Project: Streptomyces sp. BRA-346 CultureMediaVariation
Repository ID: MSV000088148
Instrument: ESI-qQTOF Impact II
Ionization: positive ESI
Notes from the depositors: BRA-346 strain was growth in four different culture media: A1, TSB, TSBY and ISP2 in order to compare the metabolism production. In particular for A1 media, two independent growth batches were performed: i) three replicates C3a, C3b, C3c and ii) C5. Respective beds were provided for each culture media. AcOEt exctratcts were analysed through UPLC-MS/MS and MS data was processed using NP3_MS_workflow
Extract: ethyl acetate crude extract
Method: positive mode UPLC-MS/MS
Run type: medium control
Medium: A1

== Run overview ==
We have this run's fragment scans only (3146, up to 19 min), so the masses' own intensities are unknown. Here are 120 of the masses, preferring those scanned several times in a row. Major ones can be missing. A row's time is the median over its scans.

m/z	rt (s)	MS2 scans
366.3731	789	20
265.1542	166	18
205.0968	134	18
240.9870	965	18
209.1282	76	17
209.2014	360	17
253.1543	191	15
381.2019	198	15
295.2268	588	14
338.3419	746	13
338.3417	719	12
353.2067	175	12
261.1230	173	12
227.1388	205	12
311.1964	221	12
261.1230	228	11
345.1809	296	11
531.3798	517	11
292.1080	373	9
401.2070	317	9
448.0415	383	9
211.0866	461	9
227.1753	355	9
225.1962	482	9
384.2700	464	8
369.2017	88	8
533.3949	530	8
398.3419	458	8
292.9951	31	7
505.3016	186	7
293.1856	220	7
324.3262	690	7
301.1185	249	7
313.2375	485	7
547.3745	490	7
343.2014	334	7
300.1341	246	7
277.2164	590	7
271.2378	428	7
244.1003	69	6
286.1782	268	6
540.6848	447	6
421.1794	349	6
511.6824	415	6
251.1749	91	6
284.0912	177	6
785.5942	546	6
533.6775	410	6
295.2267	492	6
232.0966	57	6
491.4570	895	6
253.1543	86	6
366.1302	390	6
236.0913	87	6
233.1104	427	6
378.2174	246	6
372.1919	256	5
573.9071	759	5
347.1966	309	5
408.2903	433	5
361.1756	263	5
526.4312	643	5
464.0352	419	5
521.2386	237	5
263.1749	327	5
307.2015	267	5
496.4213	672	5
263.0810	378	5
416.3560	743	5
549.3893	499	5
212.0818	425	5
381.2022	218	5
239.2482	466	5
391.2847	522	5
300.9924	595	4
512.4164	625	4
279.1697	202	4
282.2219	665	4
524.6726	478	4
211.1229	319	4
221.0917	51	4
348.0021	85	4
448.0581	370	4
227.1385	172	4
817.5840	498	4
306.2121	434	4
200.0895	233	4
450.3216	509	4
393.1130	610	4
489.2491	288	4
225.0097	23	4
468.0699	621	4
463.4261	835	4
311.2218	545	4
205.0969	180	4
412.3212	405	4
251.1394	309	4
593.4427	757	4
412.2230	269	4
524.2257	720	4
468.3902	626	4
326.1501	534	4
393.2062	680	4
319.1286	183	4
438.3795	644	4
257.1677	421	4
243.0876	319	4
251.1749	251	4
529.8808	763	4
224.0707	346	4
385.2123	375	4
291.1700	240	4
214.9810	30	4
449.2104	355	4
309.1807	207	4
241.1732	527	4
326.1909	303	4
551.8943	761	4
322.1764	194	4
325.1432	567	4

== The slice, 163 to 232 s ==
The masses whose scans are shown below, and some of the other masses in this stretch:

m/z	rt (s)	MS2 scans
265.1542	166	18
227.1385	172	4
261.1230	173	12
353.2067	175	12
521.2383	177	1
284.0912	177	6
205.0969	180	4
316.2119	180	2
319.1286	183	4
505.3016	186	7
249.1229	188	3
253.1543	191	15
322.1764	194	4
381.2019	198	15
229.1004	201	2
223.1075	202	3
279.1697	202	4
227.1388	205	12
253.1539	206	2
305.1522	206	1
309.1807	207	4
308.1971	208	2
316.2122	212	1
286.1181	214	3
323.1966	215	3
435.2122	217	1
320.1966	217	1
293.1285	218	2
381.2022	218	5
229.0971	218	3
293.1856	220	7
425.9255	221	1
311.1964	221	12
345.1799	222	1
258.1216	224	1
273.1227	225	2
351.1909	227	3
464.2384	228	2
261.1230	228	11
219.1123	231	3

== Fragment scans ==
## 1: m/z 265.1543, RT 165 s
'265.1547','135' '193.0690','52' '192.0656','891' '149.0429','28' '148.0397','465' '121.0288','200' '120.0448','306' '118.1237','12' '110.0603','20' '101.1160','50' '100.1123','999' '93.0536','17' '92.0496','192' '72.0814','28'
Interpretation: Tentatively 2-(diethylamino)ethyl 4-formamidobenzoate, CCN(CC)CCOC(=O)c1ccc(NC=O)cc1 (C14H20N2O3, [M+H]+). Confidence 0.68.
Assigned peaks: 265.1547 C14H21N2O3+ precursor; 192.0656 C10H10NO3+ loss of C4H11N; 148.0397 C8H6NO2+; 121.0288 C7H5O2+; 120.0448 C7H6NO+; 100.1123 C6H14N+; 92.0496 C6H6N+
Candidates for C14H20N2O3 [M+H]+, with the chance of each: 0.68 2-(diethylamino)ethyl 4-formamidobenzoate, CCN(CC)CCOC(=O)c1ccc(NC=O)cc1; 0.32 something else

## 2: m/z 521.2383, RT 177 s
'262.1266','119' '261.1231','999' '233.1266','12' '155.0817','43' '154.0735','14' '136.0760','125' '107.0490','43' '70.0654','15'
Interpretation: The ion is C28H33N4O6+. Confidence 1.00.
Assigned peaks: 261.1231 C14H17N2O3+; 155.0817 C7H11N2O2+; 136.0760 C8H10NO+; 107.0490 C7H7O+

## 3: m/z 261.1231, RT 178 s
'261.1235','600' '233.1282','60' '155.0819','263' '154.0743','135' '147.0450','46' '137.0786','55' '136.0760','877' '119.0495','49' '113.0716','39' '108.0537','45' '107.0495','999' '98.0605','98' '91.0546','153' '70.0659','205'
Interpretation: Level 2: cyclo(tyrosyl-prolyl) | C14H16N2O3 | [M+H]+ | O=C1NC(Cc2ccc(O)cc2)C(=O)N2CCCC12.
Assigned peaks: 261.1235 C14H17N2O3+ precursor; 233.1282 C13H17N2O2+ loss of CO; 155.0819 C7H11N2O2+; 154.0743 C7H10N2O2+•; 147.0450 C9H7O2+; 136.0760 C8H10NO+ tyrosine immonium; 119.0495 C8H7O+; 113.0716 C5H9N2O+; 107.0495 C7H7O+ hydroxybenzyl; 98.0605 C5H8NO+; 91.0546 C7H7+ benzyl/tropylium; 70.0659 C4H8N+ pyrrolinium (proline/pyrrolidine immonium)

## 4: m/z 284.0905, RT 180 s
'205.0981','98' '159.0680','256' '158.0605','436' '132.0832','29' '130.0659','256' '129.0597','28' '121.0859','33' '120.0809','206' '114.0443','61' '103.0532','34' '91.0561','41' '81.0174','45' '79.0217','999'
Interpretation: Low-mass fragments fit 130.0659 C9H8N+, 120.0809 C8H10N+.

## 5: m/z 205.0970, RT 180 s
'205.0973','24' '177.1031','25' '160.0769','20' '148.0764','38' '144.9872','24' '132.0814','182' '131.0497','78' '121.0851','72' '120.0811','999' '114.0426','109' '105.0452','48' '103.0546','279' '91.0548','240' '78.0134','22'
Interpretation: [M+H]+ of C11H12N2O2; a weak lead is O=C1CNC(=O)C(Cc2ccccc2)N1 or something close to it. Confidence 0.56.
Assigned peaks: 205.0973 C11H13N2O2+ precursor; 132.0814 C9H10N+ loss of C2H3NO2; 131.0497 C9H7O+ loss of C2H6N2O; 120.0811 C8H10N+ loss of C3H3NO2; 105.0452 C6H5N2+; 103.0546 C8H7+; 91.0548 C7H7+

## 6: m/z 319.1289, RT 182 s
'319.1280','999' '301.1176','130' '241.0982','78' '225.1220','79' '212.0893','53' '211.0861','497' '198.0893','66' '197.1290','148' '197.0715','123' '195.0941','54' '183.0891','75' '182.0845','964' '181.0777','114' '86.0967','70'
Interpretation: Ion C16H19N2O5+, likely [M+H]+ of C16H18N2O5; structure open. Confidence 0.95.
Assigned peaks: 319.1280 C16H19N2O5+ precursor; 241.0982 C14H13N2O2+ loss of C2H6O3; 197.0715 C12H9N2O+; 182.0845 C12H10N2+•; 181.0777 C12H9N2+; 86.0967 C5H12N+
Candidates for C16H18N2O5 [M+H]+, with the chance of each: 0.15 1-(1H-benzo[f]benzimidazol-2-yl)pentane-1,2,3,4,5-pentol, OCC(O)C(O)C(O)C(O)c1nc2cc3ccccc3cc2[nH]1; 0.13 1-(1H-perimidin-2-yl)pentane-1,2,3,4,5-pentol, OCC(O)C(O)C(O)C(O)C1=Nc2cccc3cccc(c23)N1; 0.12 1-(9H-pyrido[3,4-b]indol-1-yl)pentane-1,2,3,4,5-pentol, OCC(O)C(O)C(O)C(O)c1nccc2c1[nH]c1ccccc12 (in silico); 0.05 OCc1cc2c([nH]c3ccccc32)c(C(O)C(O)C(O)CO)n1; 0.55 something else

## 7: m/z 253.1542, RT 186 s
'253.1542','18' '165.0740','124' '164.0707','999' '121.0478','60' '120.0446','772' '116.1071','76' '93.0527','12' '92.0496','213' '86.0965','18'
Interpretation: Ion C13H21N2O3+, likely [M+H]+ of C13H20N2O3; structure open. Confidence 0.72.
Assigned peaks: 253.1542 C13H21N2O3+ precursor; 164.0707 C9H10NO2+ loss of C4H11NO; 120.0446 C7H6NO+; 116.1071 C6H14NO+; 92.0496 C6H6N+
Candidates for C13H20N2O3 [M+H]+, with the chance of each: 0.07 2-(4-aminobenzoyl)oxy-N,N-diethylethanamine oxide, CC[N+]([O-])(CC)CCOC(=O)c1ccc(N)cc1 (in silico); 0.04 2-[ethyl(2-hydroxyethyl)amino]ethyl 4-aminobenzoate, CCN(CCO)CCOC(=O)c1ccc(N)cc1; 0.89 something else

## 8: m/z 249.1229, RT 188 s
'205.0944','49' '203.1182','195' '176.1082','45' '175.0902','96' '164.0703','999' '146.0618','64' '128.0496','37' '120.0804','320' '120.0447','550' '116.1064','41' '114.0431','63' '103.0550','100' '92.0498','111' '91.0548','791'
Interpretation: [M+H]+ of C13H16N2O3, probably 2-oxo-5-phenyl-N-propyl-1,3-oxazolidine-3-carboxamide, CCCNC(=O)N1CC(c2ccccc2)OC1=O. Confidence 0.72.
Assigned peaks: 203.1182 C12H15N2O+ loss of CH2O2; 176.1082 C11H14NO+ loss of C2H3NO2; 164.0703 C9H10NO2+ loss of C4H7NO; 120.0804 C8H10N+; 120.0447 C7H6NO+; 103.0550 C8H7+; 92.0498 C6H6N+; 91.0548 C7H7+ benzyl/tropylium
Candidates for C13H16N2O3 [M+H]+, with the chance of each: 0.72 2-oxo-5-phenyl-N-propyl-1,3-oxazolidine-3-carboxamide, CCCNC(=O)N1CC(c2ccccc2)OC1=O; 0.03 2-oxo-5-phenyl-N-propan-2-yl-1,3-oxazolidine-3-carboxamide, CC(C)NC(=O)N1CC(c2ccccc2)OC1=O; 0.25 something else

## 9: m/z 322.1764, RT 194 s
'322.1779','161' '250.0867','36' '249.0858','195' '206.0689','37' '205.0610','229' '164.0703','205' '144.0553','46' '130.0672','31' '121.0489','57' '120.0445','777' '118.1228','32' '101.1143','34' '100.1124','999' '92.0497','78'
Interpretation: Ion C16H24N3O4+, likely [M+H]+ of C16H23N3O4; structure open. Confidence 0.70.
Assigned peaks: 322.1779 C16H24N3O4+ precursor; 205.0610 C10H9N2O3+; 164.0703 C9H10NO2+; 144.0553 C8H6N3+; 120.0445 C7H6NO+; 100.1124 C6H14N+; 92.0497 C6H6N+

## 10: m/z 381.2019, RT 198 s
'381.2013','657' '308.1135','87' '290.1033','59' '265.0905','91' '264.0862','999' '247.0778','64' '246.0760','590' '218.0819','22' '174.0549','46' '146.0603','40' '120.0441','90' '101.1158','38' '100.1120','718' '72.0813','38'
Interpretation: Ion C19H29N2O6+, likely [M+H]+ of C19H28N2O6; structure open. Confidence 0.96.
Assigned peaks: 381.2013 C19H29N2O6+ precursor; 308.1135 C15H18NO6+ loss of C4H11N; 264.0862 C13H14NO5+; 174.0549 C10H8NO2+; 120.0441 C7H6NO+; 100.1120 C6H14N+

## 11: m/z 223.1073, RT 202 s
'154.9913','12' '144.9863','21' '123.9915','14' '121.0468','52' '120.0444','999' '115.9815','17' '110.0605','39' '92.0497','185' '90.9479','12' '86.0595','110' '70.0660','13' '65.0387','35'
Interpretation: Ion C11H15N2O3+, likely [M+H]+ of C11H14N2O3; structure open. Confidence 0.90.
Assigned peaks: 120.0444 C7H6NO+; 92.0497 C6H6N+; 86.0595 C4H8NO+

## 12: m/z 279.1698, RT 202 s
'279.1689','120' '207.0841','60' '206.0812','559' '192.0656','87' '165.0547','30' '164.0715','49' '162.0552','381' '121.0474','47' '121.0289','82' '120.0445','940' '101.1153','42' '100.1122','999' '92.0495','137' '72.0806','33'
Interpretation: [M+H]+ of C15H22N2O3, probably 2-(diethylamino)ethyl 4-acetamidobenzoate, CCN(CC)CCOC(=O)c1ccc(NC(C)=O)cc1. Confidence 0.78.
Assigned peaks: 279.1689 C15H23N2O3+ precursor; 206.0812 C11H12NO3+ loss of C4H11N; 192.0656 C10H10NO3+ loss of C5H13N; 164.0715 C9H10NO2+; 162.0552 C9H8NO2+; 121.0289 C7H5O2+; 120.0445 C7H6NO+; 100.1122 C6H14N+; 92.0495 C6H6N+
Candidates for C15H22N2O3 [M+H]+, with the chance of each: 0.78 2-(diethylamino)ethyl 4-acetamidobenzoate, CCN(CC)CCOC(=O)c1ccc(NC(C)=O)cc1; 0.22 something else

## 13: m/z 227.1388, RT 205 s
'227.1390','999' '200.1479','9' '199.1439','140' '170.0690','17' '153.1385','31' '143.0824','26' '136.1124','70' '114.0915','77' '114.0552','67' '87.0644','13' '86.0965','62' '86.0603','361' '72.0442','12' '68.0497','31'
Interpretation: Level 2: cyclo(L-Leu-L-4-Hyp) | C11H18N2O3 | [M+H]+ | C1C(O)CN2C(=O)C(CC(C)C)NC(=O)C12 Isomers are not excluded.
Assigned peaks: 227.1390 C11H19N2O3+ precursor; 199.1439 C10H19N2O2+ loss of CO; 153.1385 C9H17N2+ loss of C2H2O3; 143.0824 C6H11N2O2+ loss of C5H8O; 136.1124 C9H14N+ loss of C2H5NO3; 114.0915 C6H12NO+; 114.0552 C5H8NO2+; 86.0965 C5H12N+; 86.0603 C4H8NO+; 72.0442 C3H6NO+; 68.0497 C4H6N+

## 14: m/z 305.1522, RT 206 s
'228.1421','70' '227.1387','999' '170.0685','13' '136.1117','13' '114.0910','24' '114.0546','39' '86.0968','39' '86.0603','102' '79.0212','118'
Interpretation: Candidate ion formulas, none certain: C13H25N2O4S+ 0.59. The first would be C13H24N2O4S as [M+H]+. Under C13H25N2O4S+: assigned product ions: 227.1387 C11H19N2O3+, 86.0603 C4H8NO+, 79.0212 C2H7OS+.

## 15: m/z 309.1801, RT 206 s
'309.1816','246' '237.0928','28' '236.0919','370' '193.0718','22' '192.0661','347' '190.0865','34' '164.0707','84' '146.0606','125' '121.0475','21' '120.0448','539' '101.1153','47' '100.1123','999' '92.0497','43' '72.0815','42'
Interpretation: Ion C16H25N2O4+, likely [M+H]+ of C16H24N2O4; structure open. Confidence 0.98.
Assigned peaks: 309.1816 C16H25N2O4+ precursor; 236.0919 C12H14NO4+ loss of C4H11N; 192.0661 C10H10NO3+; 164.0707 C9H10NO2+; 146.0606 C9H8NO+; 120.0448 C7H6NO+; 100.1123 C6H14N+; 92.0497 C6H6N+; 72.0815 C4H10N+
Candidates for C16H24N2O4 [M+H]+, with the chance of each: 0.22 CCN(CC)CCOC(=O)c1ccc(NC(=O)C(C)O)cc1 (in silico); 0.78 something else

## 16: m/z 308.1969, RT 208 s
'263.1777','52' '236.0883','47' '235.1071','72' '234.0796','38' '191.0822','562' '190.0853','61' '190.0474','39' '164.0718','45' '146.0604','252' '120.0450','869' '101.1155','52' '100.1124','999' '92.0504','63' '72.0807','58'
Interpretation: Ion C16H26N3O3+, likely [M+H]+ of C16H25N3O3; structure open. Confidence 0.98. Class: Benzene and substituted derivatives.
Assigned peaks: 263.1777 C15H23N2O2+ loss of CH3NO; 191.0822 C10H11N2O2+; 164.0718 C9H10NO2+; 146.0604 C9H8NO+; 120.0450 C7H6NO+; 100.1124 C6H14N+; 92.0504 C6H6N+; 72.0807 C4H10N+
Candidates for C16H25N3O3 [M+H]+, with the chance of each: 0.21 CCN(CC)CCOC(=O)c1ccc(NC(=O)C(C)N)cc1 (in silico); 0.79 something else

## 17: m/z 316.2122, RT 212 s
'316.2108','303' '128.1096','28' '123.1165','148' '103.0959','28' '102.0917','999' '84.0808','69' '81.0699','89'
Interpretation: Ion C16H30NO5+, likely [M+H]+ of C16H29NO5; structure open. Confidence 0.91.
Assigned peaks: 316.2108 C16H30NO5+ precursor; 123.1165 C9H15+; 102.0917 C5H12NO+; 84.0808 C5H10N+; 81.0699 C6H9+
Candidates for C16H29NO5 [M+H]+, with the chance of each: 0.11 COC(=O)CCC(=O)OCCN1C(C)(C)CC(O)CC1(C)C; 0.03 CC1(C)CC(OC(=O)CCCC(=O)O)CC(C)(C)N1CCO (in silico); 0.03 COC(=O)CCC(=O)OC1CC(C)(C)N(CCO)C(C)(C)C1 (in silico); 0.83 something else

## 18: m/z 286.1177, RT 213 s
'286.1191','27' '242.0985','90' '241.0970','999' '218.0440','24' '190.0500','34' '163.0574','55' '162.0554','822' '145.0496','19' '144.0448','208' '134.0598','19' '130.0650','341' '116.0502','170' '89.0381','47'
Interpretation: Ion C15H16N3O3+, likely [M+H]+ of C15H15N3O3; structure open. Confidence 0.98.
Assigned peaks: 286.1191 C15H16N3O3+ precursor; 241.0970 C14H13N2O2+ loss of CH3NO; 162.0554 C9H8NO2+; 144.0448 C9H6NO+; 130.0650 C9H8N+; 116.0502 C8H6N+; 89.0381 C7H5+
Candidates for C15H15N3O3 [M+H]+, with the chance of each: 0.10 NC(=O)C1CCCN1C(=O)c1cc(=O)c2ccccc2[nH]1 (in silico); 0.90 something else

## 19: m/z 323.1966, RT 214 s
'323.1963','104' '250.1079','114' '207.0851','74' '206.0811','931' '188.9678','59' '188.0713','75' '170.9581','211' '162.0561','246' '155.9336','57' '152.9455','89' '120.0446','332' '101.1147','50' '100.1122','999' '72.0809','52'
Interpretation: Ion C17H27N2O4+, likely [M+H]+ of C17H26N2O4; structure open. Confidence 0.98.
Assigned peaks: 323.1963 C17H27N2O4+ precursor; 250.1079 C13H16NO4+ loss of C4H11N; 206.0811 C11H12NO3+; 162.0561 C9H8NO2+; 120.0446 C7H6NO+; 100.1122 C6H14N+; 72.0809 C4H10N+

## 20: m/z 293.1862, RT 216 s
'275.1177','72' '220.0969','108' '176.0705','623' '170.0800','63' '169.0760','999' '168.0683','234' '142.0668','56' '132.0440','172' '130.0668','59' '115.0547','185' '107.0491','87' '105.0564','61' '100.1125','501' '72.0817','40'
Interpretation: Ion C16H25N2O3+, likely [M+H]+ of C16H24N2O3; structure open. Confidence 0.83.
Assigned peaks: 220.0969 C12H14NO3+ loss of C4H11N; 176.0705 C10H10NO2+; 132.0440 C8H6NO+; 115.0547 C9H7+; 107.0491 C7H7O+; 100.1125 C6H14N+

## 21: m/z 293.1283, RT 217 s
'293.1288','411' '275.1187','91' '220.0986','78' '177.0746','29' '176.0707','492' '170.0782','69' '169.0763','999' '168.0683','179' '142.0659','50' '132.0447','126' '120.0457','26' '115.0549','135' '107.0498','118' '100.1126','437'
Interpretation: Best ion formula, uncertain: C18H17N2O2+. Confidence 0.78.
Assigned peaks: 293.1288 C18H17N2O2+ precursor; 275.1187 C18H15N2O+ loss of H2O; 176.0707 C10H10NO2+; 169.0763 C11H9N2+; 168.0683 C11H8N2+•; 142.0659 C10H8N+; 132.0447 C8H6NO+; 115.0549 C9H7+; 107.0498 C7H7O+

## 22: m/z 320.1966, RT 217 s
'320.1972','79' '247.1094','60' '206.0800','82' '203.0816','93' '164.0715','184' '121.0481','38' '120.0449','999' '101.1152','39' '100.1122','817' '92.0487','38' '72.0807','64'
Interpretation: Formula C17H25N3O3 ([M+H]+), rings plus double bonds: 7. No structure assigned.
Assigned peaks: 320.1972 C17H26N3O3+ precursor; 247.1094 C13H15N2O3+ loss of C4H11N; 203.0816 C11H11N2O2+; 164.0715 C9H10NO2+; 120.0449 C7H6NO+; 100.1122 C6H14N+; 72.0807 C4H10N+

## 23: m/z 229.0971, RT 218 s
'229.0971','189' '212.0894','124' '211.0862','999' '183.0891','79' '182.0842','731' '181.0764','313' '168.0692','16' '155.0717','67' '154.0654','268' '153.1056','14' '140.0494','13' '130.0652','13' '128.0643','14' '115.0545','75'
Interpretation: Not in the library, but it fragments like 3-(9H-pyrido(3,4-b)indol-1-yl)propanoic acid (O=C(O)CCc1nccc2c1[nH]c1ccccc12) offset by -12.0000 = -C. Ion C13H13N2O2+, neutral C13H12N2O2. The link is tentative.
Assigned peaks: 229.0971 C13H13N2O2+ precursor; 211.0862 C13H11N2O+ loss of H2O; 182.0842 C12H10N2+•; 181.0764 C12H9N2+ loss of CH4O2; 154.0654 C11H8N+ loss of C2H5NO2; 140.0494 C10H6N+ loss of C3H7NO2; 130.0652 C9H8N+ loss of C4H5NO2; 115.0545 C9H7+

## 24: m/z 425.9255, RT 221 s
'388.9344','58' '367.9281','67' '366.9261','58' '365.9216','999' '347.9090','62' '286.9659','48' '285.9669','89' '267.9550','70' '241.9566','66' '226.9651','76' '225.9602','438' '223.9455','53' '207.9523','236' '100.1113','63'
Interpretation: Reads as inorganic or metal-containing ion. Confidence 0.80.

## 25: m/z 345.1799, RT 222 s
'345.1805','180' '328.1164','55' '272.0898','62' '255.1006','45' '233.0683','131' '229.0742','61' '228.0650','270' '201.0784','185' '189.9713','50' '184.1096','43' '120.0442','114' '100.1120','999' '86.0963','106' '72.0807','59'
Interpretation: Ion C19H25N2O4+, likely [M+H]+ of C19H24N2O4; structure open. Confidence 0.84.
Assigned peaks: 345.1805 C19H25N2O4+ precursor; 233.0683 C12H11NO4+•; 228.0650 C13H10NO3+; 201.0784 C12H11NO2+•; 120.0442 C7H6NO+; 100.1120 C6H14N+; 86.0963 C5H12N+; 72.0807 C4H10N+

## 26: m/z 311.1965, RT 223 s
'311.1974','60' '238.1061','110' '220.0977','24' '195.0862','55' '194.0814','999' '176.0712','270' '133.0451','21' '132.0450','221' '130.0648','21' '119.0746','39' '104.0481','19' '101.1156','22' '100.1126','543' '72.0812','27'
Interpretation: Tentatively 2-(diethylamino)ethyl 4-(2,3-dihydroxypropylamino)benzoate, CCN(CC)CCOC(=O)c1ccc(NCC(O)CO)cc1 (C16H26N2O4, [M+H]+). Confidence 0.64.
Assigned peaks: 311.1974 C16H27N2O4+ precursor; 194.0814 C10H12NO3+; 132.0450 C8H6NO+; 100.1126 C6H14N+
Candidates for C16H26N2O4 [M+H]+, with the chance of each: 0.64 2-(diethylamino)ethyl 4-(2,3-dihydroxypropylamino)benzoate, CCN(CC)CCOC(=O)c1ccc(NCC(O)CO)cc1; 0.36 something else

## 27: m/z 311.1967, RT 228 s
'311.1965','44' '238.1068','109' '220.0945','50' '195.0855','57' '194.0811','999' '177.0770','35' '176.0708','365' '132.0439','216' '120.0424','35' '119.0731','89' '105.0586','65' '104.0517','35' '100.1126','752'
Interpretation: Tentatively 2-(diethylamino)ethyl 4-(2,3-dihydroxypropylamino)benzoate, CCN(CC)CCOC(=O)c1ccc(NCC(O)CO)cc1 (C16H26N2O4, [M+H]+). Confidence 0.64.
Assigned peaks: 311.1965 C16H27N2O4+ precursor; 238.1068 C12H16NO4+ loss of C4H11N; 194.0811 C10H12NO3+; 132.0439 C8H6NO+; 100.1126 C6H14N+
Candidates for C16H26N2O4 [M+H]+, with the chance of each: 0.64 2-(diethylamino)ethyl 4-(2,3-dihydroxypropylamino)benzoate, CCN(CC)CCOC(=O)c1ccc(NCC(O)CO)cc1; 0.36 something else

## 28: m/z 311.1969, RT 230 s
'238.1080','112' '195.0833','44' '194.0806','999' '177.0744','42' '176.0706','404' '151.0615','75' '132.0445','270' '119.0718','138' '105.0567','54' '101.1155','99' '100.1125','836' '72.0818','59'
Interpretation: Low-mass fragments fit 100.1125 C6H14N+, 72.0818 C4H10N+.

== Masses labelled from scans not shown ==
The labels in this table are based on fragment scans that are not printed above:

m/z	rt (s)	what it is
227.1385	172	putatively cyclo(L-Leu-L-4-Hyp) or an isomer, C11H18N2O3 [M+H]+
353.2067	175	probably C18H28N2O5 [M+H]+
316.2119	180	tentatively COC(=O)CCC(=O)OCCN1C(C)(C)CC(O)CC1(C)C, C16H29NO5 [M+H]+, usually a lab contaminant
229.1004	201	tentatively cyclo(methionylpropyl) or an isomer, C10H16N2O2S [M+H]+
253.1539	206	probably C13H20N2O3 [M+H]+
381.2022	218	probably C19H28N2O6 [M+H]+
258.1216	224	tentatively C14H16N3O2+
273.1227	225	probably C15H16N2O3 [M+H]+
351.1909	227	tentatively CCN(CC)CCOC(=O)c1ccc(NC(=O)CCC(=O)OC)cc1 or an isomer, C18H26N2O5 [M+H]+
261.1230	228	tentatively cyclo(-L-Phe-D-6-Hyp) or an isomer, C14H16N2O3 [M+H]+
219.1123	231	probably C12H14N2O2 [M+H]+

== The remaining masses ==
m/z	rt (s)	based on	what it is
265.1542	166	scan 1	tentatively 2-(diethylamino)ethyl 4-formamidobenzoate, C14H20N2O3 [M+H]+
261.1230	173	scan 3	putatively cyclo(tyrosyl-prolyl), C14H16N2O3 [M+H]+
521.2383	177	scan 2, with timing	probably [2M+H]+ of the molecule that gives 261.1230 (putatively cyclo(tyrosyl-prolyl))
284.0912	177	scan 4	unknown
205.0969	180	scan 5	tentatively O=C1CNC(=O)C(Cc2ccccc2)N1 or an isomer, C11H12N2O2 [M+H]+
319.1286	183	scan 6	probably C16H18N2O5 [M+H]+
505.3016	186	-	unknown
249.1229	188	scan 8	likely 2-oxo-5-phenyl-N-propyl-1,3-oxazolidine-3-carboxamide, C13H16N2O3 [M+H]+
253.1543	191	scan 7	probably C13H20N2O3 [M+H]+
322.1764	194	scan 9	probably C16H23N3O4 [M+H]+
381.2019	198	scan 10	probably C19H28N2O6 [M+H]+
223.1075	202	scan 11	probably C11H14N2O3 [M+H]+
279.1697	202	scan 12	likely 2-(diethylamino)ethyl 4-acetamidobenzoate, C15H22N2O3 [M+H]+
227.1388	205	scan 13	putatively cyclo(L-Leu-L-4-Hyp) or an isomer, C11H18N2O3 [M+H]+
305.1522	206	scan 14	unknown
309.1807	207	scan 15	probably C16H24N2O4 [M+H]+
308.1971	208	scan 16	probably C16H25N3O3 [M+H]+
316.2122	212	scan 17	probably C16H29NO5 [M+H]+
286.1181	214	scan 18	probably C15H15N3O3 [M+H]+
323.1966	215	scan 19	probably C17H26N2O4 [M+H]+
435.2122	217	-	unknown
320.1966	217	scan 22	probably C17H25N3O3 [M+H]+
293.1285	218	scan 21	tentatively C18H17N2O2+
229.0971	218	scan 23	C13H13N2O2+
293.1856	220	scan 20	probably C16H24N2O3 [M+H]+
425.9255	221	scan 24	probably an inorganic or metal-containing ion
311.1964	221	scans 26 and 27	tentatively 2-(diethylamino)ethyl 4-(2,3-dihydroxypropylamino)benzoate, C16H26N2O4 [M+H]+
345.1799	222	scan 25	probably C19H24N2O4 [M+H]+
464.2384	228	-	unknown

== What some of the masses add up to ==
- At 173 s, 2 masses probably come from one molecule, putatively cyclo(tyrosyl-prolyl) (C14H16N2O3): 261.1230 [M+H]+ and 521.2383 [2M+H]+.